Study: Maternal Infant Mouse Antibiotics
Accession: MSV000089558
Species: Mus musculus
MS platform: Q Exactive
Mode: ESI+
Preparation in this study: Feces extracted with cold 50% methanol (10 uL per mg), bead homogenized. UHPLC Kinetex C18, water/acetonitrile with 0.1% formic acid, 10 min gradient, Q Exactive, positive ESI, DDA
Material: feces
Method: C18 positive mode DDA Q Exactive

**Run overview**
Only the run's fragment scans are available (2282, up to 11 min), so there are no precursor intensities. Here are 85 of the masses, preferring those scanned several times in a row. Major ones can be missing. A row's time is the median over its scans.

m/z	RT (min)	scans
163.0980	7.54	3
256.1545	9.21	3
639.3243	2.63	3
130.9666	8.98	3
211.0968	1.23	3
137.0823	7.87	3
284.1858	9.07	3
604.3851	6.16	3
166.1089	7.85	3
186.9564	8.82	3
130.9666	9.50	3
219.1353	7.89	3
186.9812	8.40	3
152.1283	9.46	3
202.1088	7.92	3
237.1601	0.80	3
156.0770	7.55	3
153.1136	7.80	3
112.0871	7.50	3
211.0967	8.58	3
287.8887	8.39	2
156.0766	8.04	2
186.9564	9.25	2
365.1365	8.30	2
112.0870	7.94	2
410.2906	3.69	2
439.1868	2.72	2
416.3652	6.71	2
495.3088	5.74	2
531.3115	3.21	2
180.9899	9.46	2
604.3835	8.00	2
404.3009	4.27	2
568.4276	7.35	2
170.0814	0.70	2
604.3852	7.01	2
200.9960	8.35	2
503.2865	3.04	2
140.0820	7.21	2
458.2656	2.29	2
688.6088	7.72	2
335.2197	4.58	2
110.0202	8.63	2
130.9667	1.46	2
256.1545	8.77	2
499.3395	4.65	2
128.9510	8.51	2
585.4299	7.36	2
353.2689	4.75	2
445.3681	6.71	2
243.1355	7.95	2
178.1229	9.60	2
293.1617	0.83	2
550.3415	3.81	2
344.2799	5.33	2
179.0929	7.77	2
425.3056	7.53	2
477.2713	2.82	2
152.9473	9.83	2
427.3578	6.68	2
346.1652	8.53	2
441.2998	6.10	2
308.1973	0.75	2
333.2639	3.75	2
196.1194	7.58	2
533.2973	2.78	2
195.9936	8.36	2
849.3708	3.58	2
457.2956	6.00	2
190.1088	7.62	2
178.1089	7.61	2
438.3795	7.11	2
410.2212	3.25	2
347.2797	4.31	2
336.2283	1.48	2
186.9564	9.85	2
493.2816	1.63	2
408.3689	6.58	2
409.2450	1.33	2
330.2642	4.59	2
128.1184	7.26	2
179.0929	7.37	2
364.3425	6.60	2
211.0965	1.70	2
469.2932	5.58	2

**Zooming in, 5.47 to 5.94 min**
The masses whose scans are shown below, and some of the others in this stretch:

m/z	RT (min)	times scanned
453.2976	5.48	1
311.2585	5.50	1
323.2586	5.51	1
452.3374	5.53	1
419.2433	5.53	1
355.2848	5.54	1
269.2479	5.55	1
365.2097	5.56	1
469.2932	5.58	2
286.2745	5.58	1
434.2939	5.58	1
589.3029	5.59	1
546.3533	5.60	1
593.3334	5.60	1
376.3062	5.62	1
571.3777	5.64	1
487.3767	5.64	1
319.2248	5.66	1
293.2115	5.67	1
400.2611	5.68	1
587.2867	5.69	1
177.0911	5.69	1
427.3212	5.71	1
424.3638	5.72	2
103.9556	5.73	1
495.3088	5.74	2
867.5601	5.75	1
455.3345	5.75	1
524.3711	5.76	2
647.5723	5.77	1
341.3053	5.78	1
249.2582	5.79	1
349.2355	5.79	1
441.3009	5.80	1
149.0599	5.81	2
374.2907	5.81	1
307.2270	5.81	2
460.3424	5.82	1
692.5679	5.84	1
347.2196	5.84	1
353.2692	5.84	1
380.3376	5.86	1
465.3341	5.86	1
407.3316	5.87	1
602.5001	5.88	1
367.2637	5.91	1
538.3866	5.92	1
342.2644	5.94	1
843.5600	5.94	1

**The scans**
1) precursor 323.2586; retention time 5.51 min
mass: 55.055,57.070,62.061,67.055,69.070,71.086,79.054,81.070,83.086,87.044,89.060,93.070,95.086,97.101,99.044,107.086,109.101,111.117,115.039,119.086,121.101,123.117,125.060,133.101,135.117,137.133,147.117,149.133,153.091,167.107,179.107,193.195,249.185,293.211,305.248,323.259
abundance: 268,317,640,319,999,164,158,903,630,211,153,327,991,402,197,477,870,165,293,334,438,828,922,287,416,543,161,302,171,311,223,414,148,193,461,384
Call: Ion formula C20H35O3+; adduct and structure open.
Peaks: 323.259 C20H35O3+ (precursor); 305.248 C20H33O2+ (loss of H2O); 293.211 C18H29O3+ (loss of C2H6); 249.185 C16H25O2+ (loss of C4H10O); 193.195 C14H25+ (loss of C6H10O3); 179.107 C11H15O2+ (loss of C9H20O); 167.107 C10H15O2+ (loss of C10H20O); 153.091 C9H13O2+ (loss of C11H22O); 149.133 C11H17+ (loss of C9H18O3); 147.117 C11H15+ (loss of C9H20O3); 137.133 C10H17+ (loss of C10H18O3); 135.117 C10H15+ (loss of C10H20O3); 133.101 C10H13+ (loss of C10H22O3); 125.060 C7H9O2+ (loss of C13H26O); 123.117 C9H15+; 119.086 C9H11+; 115.039 C5H7O3+; 111.117 C8H15+; 109.101 C8H13+; 107.086 C8H11+; 99.044 C5H7O2+; 97.101 C7H13+; 95.086 C7H11+; 93.070 C7H9+; 87.044 C4H7O2+; 83.086 C6H11+; 81.070 C6H9+; 79.054 C6H7+; 71.086 C5H11+; 69.070 C5H9+; 67.055 C5H7+; 57.070 C4H9+; 55.055 C4H7+

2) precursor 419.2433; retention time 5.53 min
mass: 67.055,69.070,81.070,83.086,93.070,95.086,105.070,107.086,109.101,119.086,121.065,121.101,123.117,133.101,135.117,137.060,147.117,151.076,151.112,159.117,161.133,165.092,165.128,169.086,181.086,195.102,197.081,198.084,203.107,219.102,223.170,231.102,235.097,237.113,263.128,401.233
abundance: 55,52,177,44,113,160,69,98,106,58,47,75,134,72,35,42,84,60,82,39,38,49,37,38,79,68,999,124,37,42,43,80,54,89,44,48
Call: Ion formula C24H35O6+; adduct and structure open.
Peaks: 401.233 C24H33O5+ (loss of H2O); 263.128 C15H19O4+ (loss of C9H16O2); 237.113 C13H17O4+ (loss of C11H18O2); 235.097 C13H15O4+ (loss of C11H20O2); 231.102 C14H15O3+ (loss of C10H20O3); 223.170 C14H23O2+ (loss of C10H12O4); 219.102 C13H15O3+; 197.081 C10H13O4+; 195.102 C11H15O3+; 181.086 C10H13O3+; 165.092 C10H13O2+; 151.112 C10H15O+; 151.076 C9H11O2+; 147.117 C11H15+; 137.060 C8H9O2+; 133.101 C10H13+; 123.117 C9H15+; 121.065 C8H9O+; 119.086 C9H11+; 109.101 C8H13+; 107.086 C8H11+; 105.070 C8H9+; 95.086 C7H11+; 93.070 C7H9+; 83.086 C6H11+; 81.070 C6H9+; 69.070 C5H9+; 67.055 C5H7+

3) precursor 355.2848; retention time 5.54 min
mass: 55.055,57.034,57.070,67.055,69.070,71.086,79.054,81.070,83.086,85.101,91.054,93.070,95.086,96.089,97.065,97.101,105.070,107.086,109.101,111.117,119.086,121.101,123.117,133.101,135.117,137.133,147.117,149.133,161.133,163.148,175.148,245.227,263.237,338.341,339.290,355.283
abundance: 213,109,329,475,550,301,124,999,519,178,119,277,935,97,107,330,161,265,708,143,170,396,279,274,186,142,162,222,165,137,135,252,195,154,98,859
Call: Ion C21H39O4+, likely [M+H]+ of C21H38O4; structure open.
Peaks: 355.283 C21H39O4+ (precursor); 263.237 C18H31O+ (loss of C3H8O3); 245.227 C18H29+; 175.148 C13H19+; 163.148 C12H19+ (loss of C9H20O4); 161.133 C12H17+; 149.133 C11H17+; 147.117 C11H15+; 137.133 C10H17+; 135.117 C10H15+; 133.101 C10H13+; 123.117 C9H15+; 119.086 C9H11+; 111.117 C8H15+; 109.101 C8H13+; 107.086 C8H11+; 105.070 C8H9+; 97.101 C7H13+; 97.065 C6H9O+; 95.086 C7H11+; 93.070 C7H9+; 91.054 C7H7+; 85.101 C6H13+; 83.086 C6H11+; 81.070 C6H9+; 79.054 C6H7+; 71.086 C5H11+; 69.070 C5H9+; 67.055 C5H7+; 57.070 C4H9+; 57.034 C3H5O+; 55.055 C4H7+

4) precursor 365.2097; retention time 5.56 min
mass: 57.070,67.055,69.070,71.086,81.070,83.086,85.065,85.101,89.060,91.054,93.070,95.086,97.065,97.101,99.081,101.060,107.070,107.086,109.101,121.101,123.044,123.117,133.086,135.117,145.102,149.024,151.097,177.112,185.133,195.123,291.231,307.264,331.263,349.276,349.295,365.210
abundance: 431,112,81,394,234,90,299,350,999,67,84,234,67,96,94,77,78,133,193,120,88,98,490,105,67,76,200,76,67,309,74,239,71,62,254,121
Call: Small ions: 151.097 C6H15O4+, 145.102 C11H13+, 135.117 C10H15+, 133.086 C6H13O3+, 123.117 C9H15+, 123.044 C7H7O2+, 109.101 C8H13+, 107.086 C8H11+, 107.070 C4H11O3+, 101.060 C5H9O2+, 99.081 C6H11O+, 97.101 C7H13+, 97.065 C6H9O+, 95.086 C7H11+, 93.070 C7H9+, 91.054 C7H7+, 89.060 C4H9O2+, 85.101 C6H13+, 85.065 C5H9O+, 83.086 C6H11+, 81.070 C6H9+, 71.086 C5H11+, 69.070 C5H9+, 67.055 C5H7+, 57.070 C4H9+. Commonly read as 133.086 (polyethylene glycol unit), 89.060 (polyethylene glycol unit), though other structures fit. No formula scored well. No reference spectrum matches.

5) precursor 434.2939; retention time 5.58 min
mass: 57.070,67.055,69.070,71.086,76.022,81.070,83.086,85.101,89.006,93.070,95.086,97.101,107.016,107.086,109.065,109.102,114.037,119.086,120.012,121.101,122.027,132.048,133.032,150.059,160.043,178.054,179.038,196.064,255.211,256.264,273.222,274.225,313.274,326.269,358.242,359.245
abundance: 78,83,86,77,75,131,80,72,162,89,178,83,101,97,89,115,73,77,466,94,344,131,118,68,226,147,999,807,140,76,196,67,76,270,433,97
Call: Ion C22H44NO5S+, likely [M+H]+ of C22H43NO5S; structure open.
Candidates for C22H43NO5S [M+H]+, with the chance of each: 0.50 CCCCCCCCCCCCCCCC(=O)NC(CSCC(O)CO)C(=O)O; 0.09 CCCCCCCCCCCCCCCC(=O)NC(CSC(CO)CO)C(=O)O; 0.41 something else
Peaks: 358.242 C19H36NO3S+ (loss of C3H8O2); 326.269 C19H36NO3+ (loss of C3H8O2S); 313.274 C19H37O3+ (loss of C3H7NO2S); 273.222 C19H29O+; 256.264 C16H34NO+ (loss of C6H10O4S); 255.211 C19H27+; 196.064 C6H14NO4S+; 179.038 C6H11O4S+; 178.054 C6H12NO3S+; 160.043 C6H10NO2S+; 150.059 C5H12NO2S+; 133.032 C5H9O2S+; 132.048 C5H10NOS+; 122.027 C3H8NO2S+; 120.012 C3H6NO2S+; 119.086 C9H11+; 114.037 C5H8NS+; 109.102 C8H13+; 109.065 C7H9O+; 107.086 C8H11+; 107.016 C3H7O2S+; 97.101 C7H13+; 95.086 C7H11+; 93.070 C7H9+; 89.006 C3H5OS+; 85.101 C6H13+; 83.086 C6H11+; 81.070 C6H9+; 76.022 C2H6NS+; 71.086 C5H11+; 69.070 C5H9+; 67.055 C5H7+; 57.070 C4H9+

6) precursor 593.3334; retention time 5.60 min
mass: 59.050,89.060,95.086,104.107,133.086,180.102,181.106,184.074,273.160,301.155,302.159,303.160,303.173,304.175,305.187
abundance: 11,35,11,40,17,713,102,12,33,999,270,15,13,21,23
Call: Ion formula C33H45N4O6+; adduct and structure open.
Peaks: 301.155 C17H21N2O3+; 180.102 C10H14NO2+

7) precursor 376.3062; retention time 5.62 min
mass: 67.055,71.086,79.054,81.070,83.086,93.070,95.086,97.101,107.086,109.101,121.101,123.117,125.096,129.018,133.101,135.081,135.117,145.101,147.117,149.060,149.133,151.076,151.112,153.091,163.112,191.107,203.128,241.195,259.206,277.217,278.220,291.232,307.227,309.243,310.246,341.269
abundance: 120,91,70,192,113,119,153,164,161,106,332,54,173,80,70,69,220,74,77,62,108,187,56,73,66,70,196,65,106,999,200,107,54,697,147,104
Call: Ion C20H42NO5+, likely [M+NH4]+ of C20H38O5; structure open. Class: Fatty Acyls.
Candidates for C20H38O5 [M+NH4]+, with the chance of each: 0.10 9,10-dimethoxy-13-hydroxy-11-octadecenoic acid, CCCCCC(O)C=CC(OC)C(CCCCCCCC(=O)O)OC; 0.03 9,12-dimethoxy-13-hydroxy-10-octadecenoic acid, CCCCCC(O)C(C=CC(CCCCCCCC(=O)O)OC)OC; 0.87 something else
Peaks: 341.269 C20H37O4+ (loss of H2O + NH3); 309.243 C19H33O3+; 291.232 C19H31O2+; 277.217 C18H29O2+; 259.206 C18H27O+; 203.128 C10H19O4+ (loss of C10H23NO); 191.107 C12H15O2+; 163.112 C11H15O+; 153.091 C9H13O2+; 151.112 C10H15O+; 151.076 C9H11O2+; 149.133 C11H17+; 149.060 C9H9O2+; 147.117 C11H15+; 145.101 C11H13+; 135.117 C10H15+; 135.081 C9H11O+; 133.101 C10H13+; 129.018 C5H5O4+; 125.096 C8H13O+; 123.117 C9H15+; 109.101 C8H13+; 107.086 C8H11+; 97.101 C7H13+; 95.086 C7H11+; 93.070 C7H9+; 83.086 C6H11+; 81.070 C6H9+; 79.054 C6H7+; 71.086 C5H11+; 67.055 C5H7+

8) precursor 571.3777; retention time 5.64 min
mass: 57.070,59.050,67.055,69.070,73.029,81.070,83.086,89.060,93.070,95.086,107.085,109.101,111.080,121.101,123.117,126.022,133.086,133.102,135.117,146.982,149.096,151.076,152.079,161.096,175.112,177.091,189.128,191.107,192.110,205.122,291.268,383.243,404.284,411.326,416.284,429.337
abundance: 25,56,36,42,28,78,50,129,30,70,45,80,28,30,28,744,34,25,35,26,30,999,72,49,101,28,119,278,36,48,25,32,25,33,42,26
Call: Ion C30H55N2O6S+, likely [M+NH4]+ of C30H51NO6S; structure open.
Candidates for C30H51NO6S [M+NH4]+, with the chance of each: 0.15 Cc1c(O)cc2c(c1C)OC(C)(CCCC(C)CCCC(C)CCCC(C)C(=O)NCCS(=O)(=O)O)CC2 (in silico); 0.85 something else
Peaks: 416.284 C22H42NO4S+ (loss of C8H13NO2); 205.122 C13H17O2+; 191.107 C12H15O2+; 189.128 C13H17O+; 175.112 C12H15O+; 161.096 C11H13O+; 151.076 C9H11O2+; 126.022 C2H8NO3S+; 109.101 C8H13+; 107.085 C8H11+; 95.086 C7H11+; 83.086 C6H11+; 81.070 C6H9+; 69.070 C5H9+; 59.050 C3H7O+

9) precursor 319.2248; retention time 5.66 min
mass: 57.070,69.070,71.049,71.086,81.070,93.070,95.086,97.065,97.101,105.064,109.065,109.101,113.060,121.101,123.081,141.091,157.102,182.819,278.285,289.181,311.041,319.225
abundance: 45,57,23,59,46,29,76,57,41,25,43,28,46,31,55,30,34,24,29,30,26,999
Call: Ion formula C18H32NaO3+; adduct and structure open. Another ion of the same compound would help confirm this.
Peaks: 319.225 C18H32NaO3+ (precursor); 157.102 C12H13+; 141.091 C8H13O2+ (loss of C10H19NaO); 123.081 C8H11O+ (loss of C10H21NaO2); 113.060 C6H9O2+; 109.101 C8H13+; 109.065 C7H9O+; 97.101 C7H13+; 97.065 C6H9O+; 95.086 C7H11+; 93.070 C7H9+; 81.070 C6H9+; 71.086 C5H11+; 71.049 C4H7O+; 69.070 C5H9+; 57.070 C4H9+

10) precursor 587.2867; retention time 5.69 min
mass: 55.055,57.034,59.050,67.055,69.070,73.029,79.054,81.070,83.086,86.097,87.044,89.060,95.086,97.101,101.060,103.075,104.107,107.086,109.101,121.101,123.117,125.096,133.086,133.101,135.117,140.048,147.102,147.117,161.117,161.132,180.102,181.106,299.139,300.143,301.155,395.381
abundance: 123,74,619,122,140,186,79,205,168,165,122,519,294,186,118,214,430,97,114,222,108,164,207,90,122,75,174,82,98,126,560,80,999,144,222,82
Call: Ion C33H39N4O6+, likely [M+H]+ of C33H38N4O6; structure open. This scan alone may not settle the call.
Peaks: 301.155 C17H21N2O3+; 299.139 C17H19N2O3+; 180.102 C10H14NO2+; 161.132 C12H17+; 161.117 C8H17O3+; 147.117 C11H15+; 147.102 C7H15O3+; 135.117 C10H15+; 133.101 C10H13+; 125.096 C8H13O+; 123.117 C9H15+; 109.101 C8H13+; 107.086 C8H11+; 104.107 C5H14NO+; 103.075 C5H11O2+; 101.060 C5H9O2+; 97.101 C7H13+; 95.086 C7H11+; 87.044 C4H7O2+; 86.097 C5H12N+; 83.086 C6H11+; 81.070 C6H9+; 79.054 C6H7+; 73.029 C3H5O2+; 69.070 C5H9+; 67.055 C5H7+; 59.050 C3H7O+; 57.034 C3H5O+; 55.055 C4H7+

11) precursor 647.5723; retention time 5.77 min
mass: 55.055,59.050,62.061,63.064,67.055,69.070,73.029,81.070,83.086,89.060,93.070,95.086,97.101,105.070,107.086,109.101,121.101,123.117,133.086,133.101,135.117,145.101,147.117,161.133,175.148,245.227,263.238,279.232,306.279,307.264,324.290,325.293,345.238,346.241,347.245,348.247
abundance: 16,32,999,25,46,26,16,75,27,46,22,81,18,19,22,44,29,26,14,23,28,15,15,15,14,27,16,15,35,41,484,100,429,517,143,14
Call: Ion formula C40H75N2O4+; adduct and structure open.
Peaks: 324.290 C20H38NO2+; 307.264 C20H35O2+; 109.101 C8H13+; 95.086 C7H11+; 81.070 C6H9+; 67.055 C5H7+; 62.061 C2H8NO+

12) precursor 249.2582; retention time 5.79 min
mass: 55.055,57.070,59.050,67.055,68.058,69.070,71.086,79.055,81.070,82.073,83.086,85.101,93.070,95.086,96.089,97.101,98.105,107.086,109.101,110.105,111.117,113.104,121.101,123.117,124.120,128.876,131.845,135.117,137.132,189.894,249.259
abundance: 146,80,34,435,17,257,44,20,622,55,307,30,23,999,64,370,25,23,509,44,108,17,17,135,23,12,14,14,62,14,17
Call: Ion formula C18H33+; adduct and structure open.
Peaks: 249.259 C18H33+ (precursor); 137.132 C10H17+ (loss of C8H16); 123.117 C9H15+ (loss of C9H18); 111.117 C8H15+ (loss of C10H18); 109.101 C8H13+ (loss of C10H20); 97.101 C7H13+ (loss of C11H20); 95.086 C7H11+ (loss of C11H22); 83.086 C6H11+ (loss of C12H22); 81.070 C6H9+ (loss of C12H24); 71.086 C5H11+ (loss of C13H22); 69.070 C5H9+ (loss of C13H24); 67.055 C5H7+ (loss of C13H26); 57.070 C4H9+ (loss of C14H24); 55.055 C4H7+ (loss of C14H26)

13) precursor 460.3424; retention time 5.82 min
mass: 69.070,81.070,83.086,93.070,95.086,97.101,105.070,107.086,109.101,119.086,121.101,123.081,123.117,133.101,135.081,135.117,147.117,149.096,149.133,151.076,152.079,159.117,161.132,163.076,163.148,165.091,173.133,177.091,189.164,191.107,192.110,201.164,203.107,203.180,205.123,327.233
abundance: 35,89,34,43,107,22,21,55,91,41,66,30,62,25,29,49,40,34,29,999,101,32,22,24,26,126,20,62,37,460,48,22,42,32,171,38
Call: Ion formula C28H46NO4+; adduct and structure open.
Peaks: 205.123 C13H17O2+; 203.107 C13H15O2+; 191.107 C12H15O2+; 177.091 C11H13O2+; 165.091 C10H13O2+; 151.076 C9H11O2+; 147.117 C11H15+; 135.117 C10H15+; 123.117 C9H15+; 119.086 C9H11+; 109.101 C8H13+; 107.086 C8H11+; 95.086 C7H11+; 93.070 C7H9+; 81.070 C6H9+

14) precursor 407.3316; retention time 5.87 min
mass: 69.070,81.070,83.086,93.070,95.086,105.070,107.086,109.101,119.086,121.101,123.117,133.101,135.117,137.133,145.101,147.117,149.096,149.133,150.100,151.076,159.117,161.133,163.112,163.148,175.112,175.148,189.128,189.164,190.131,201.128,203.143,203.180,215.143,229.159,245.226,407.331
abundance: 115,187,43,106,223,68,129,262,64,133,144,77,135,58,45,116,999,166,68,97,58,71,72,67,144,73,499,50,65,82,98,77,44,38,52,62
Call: Ion formula probably C29H43O+. Another ion of the same compound would help confirm this.
Peaks: 407.331 C29H43O+ (precursor); 245.226 C18H29+ (loss of C11H14O); 215.143 C15H19O+ (loss of C14H24); 203.180 C15H23+; 203.143 C14H19O+; 201.128 C14H17O+; 189.164 C14H21+; 189.128 C13H17O+; 175.148 C13H19+; 175.112 C12H15O+; 163.148 C12H19+; 163.112 C11H15O+; 161.133 C12H17+; 159.117 C12H15+; 149.133 C11H17+; 149.096 C10H13O+; 147.117 C11H15+; 145.101 C11H13+; 137.133 C10H17+; 135.117 C10H15+; 133.101 C10H13+; 123.117 C9H15+; 119.086 C9H11+; 109.101 C8H13+; 107.086 C8H11+; 105.070 C8H9+; 95.086 C7H11+; 93.070 C7H9+; 83.086 C6H11+; 81.070 C6H9+; 69.070 C5H9+

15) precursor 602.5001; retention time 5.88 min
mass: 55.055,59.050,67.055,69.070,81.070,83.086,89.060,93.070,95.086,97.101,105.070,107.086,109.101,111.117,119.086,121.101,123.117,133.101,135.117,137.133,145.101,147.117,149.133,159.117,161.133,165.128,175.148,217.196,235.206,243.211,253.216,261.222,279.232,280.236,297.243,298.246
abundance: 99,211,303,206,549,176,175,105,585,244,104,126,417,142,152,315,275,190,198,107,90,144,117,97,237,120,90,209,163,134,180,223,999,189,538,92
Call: Ion formula C34H68NO7+; adduct and structure open.
Peaks: 297.243 C18H33O3+; 279.232 C18H31O2+; 261.222 C18H29O+; 253.216 C16H29O2+; 243.211 C18H27+; 235.206 C16H27O+; 217.196 C16H25+; 175.148 C13H19+; 165.128 C11H17O+; 161.133 C12H17+; 159.117 C12H15+; 149.133 C11H17+; 147.117 C11H15+; 145.101 C11H13+; 137.133 C10H17+; 135.117 C10H15+; 133.101 C10H13+; 123.117 C9H15+; 119.086 C9H11+; 111.117 C8H15+; 109.101 C8H13+; 107.086 C8H11+; 105.070 C8H9+; 97.101 C7H13+; 95.086 C7H11+; 93.070 C7H9+; 83.086 C6H11+; 81.070 C6H9+; 69.070 C5H9+; 67.055 C5H7+; 59.050 C3H7O+; 55.055 C4H7+

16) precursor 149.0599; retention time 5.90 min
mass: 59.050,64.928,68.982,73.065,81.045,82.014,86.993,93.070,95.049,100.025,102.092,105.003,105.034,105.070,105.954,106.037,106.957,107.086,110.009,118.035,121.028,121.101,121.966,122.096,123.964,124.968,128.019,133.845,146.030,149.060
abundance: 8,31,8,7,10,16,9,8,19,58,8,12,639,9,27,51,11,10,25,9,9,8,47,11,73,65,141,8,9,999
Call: Ion formula C9H9O2+; adduct and structure open. Possibly formed in the source.
Peaks: 149.060 C9H9O2+ (precursor); 105.034 C7H5O+ (loss of C2H4O)

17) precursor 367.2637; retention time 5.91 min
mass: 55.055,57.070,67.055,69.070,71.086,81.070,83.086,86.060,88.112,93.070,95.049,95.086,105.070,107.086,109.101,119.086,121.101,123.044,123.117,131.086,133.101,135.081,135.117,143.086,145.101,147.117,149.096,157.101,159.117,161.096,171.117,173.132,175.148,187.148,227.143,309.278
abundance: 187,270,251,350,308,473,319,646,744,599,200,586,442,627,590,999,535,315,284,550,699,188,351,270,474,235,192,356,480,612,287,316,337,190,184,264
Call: Ion formula C25H35O2+; adduct and structure open.
Candidates, with the chance of each: 0.19 CC(C=O)=CC=CC=C(C)C=CC=C(C)C=CC1C(C)=CC(O)CC1(C)C as [M+H]+; 0.08 CC(C=O)=CC=CC=C(C)C=CC=C(C)C=CC1(O)C(C)(C)CCCC1(C)O as [M+H-H2O]+; 0.73 something else
Peaks: 227.143 C16H19O+ (loss of C9H16O); 187.148 C14H19+ (loss of C11H16O2); 175.148 C13H19+ (loss of C12H16O2); 173.132 C13H17+ (loss of C12H18O2); 171.117 C13H15+ (loss of C12H20O2); 161.096 C11H13O+; 159.117 C12H15+; 157.101 C12H13+; 149.096 C10H13O+; 147.117 C11H15+; 145.101 C11H13+; 143.086 C11H11+; 135.117 C10H15+; 135.081 C9H11O+; 133.101 C10H13+; 131.086 C10H11+; 123.117 C9H15+; 123.044 C7H7O2+; 119.086 C9H11+; 109.101 C8H13+; 107.086 C8H11+; 105.070 C8H9+; 95.086 C7H11+; 95.049 C6H7O+; 93.070 C7H9+; 83.086 C6H11+; 81.070 C6H9+; 71.086 C5H11+; 69.070 C5H9+; 67.055 C5H7+; 57.070 C4H9+; 55.055 C4H7+

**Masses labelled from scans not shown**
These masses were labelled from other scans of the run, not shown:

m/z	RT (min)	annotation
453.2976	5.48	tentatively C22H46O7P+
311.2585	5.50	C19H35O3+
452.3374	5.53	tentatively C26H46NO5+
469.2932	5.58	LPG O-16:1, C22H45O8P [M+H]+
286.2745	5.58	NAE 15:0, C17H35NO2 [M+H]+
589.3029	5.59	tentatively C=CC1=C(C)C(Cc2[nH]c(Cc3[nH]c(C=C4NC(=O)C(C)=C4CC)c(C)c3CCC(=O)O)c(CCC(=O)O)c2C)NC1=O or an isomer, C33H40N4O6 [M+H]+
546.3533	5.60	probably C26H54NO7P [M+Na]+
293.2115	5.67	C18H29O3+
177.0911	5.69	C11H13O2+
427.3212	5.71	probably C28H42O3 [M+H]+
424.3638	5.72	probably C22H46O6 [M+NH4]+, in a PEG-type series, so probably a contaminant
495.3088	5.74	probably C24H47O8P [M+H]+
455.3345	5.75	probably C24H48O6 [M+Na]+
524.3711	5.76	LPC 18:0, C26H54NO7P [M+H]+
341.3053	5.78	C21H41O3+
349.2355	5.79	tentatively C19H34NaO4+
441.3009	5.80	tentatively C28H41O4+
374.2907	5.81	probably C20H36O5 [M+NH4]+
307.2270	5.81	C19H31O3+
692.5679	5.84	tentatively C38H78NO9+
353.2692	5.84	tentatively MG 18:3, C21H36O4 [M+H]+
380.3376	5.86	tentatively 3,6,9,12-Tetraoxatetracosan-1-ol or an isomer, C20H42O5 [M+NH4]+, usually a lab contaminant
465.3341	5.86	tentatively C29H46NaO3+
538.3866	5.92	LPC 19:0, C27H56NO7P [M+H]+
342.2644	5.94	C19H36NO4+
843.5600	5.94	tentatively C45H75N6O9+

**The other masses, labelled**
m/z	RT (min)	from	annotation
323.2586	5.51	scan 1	C20H35O3+
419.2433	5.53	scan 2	C24H35O6+
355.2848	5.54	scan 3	probably C21H38O4 [M+H]+
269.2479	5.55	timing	probably [M+H-NH3]+ of the molecule that gives 286.2745 (NAE 15:0)
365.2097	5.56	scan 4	unlabelled
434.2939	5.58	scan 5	probably C22H43NO5S [M+H]+
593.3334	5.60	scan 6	C33H45N4O6+
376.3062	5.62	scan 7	probably C20H38O5 [M+NH4]+
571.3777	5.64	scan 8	probably C30H51NO6S [M+NH4]+
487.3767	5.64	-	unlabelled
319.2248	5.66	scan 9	probably C18H32NaO3+
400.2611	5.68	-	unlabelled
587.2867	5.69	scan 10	probably C33H38N4O6 [M+H]+
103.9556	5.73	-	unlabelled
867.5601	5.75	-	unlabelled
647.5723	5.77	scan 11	C40H75N2O4+
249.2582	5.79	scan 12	C18H33+
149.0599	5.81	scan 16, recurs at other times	C9H9O2+ (perhaps background, or a peak's tail)
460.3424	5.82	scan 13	C28H46NO4+
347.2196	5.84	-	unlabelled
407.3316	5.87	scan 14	tentatively C29H43O+
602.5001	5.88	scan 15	C34H68NO7+
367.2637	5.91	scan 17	C25H35O2+

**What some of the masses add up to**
- At 5.58 min, 2 masses probably come from one molecule, NAE 15:0 (C17H35NO2): 286.2745 [M+H]+ and 269.2479 [M+H-NH3]+.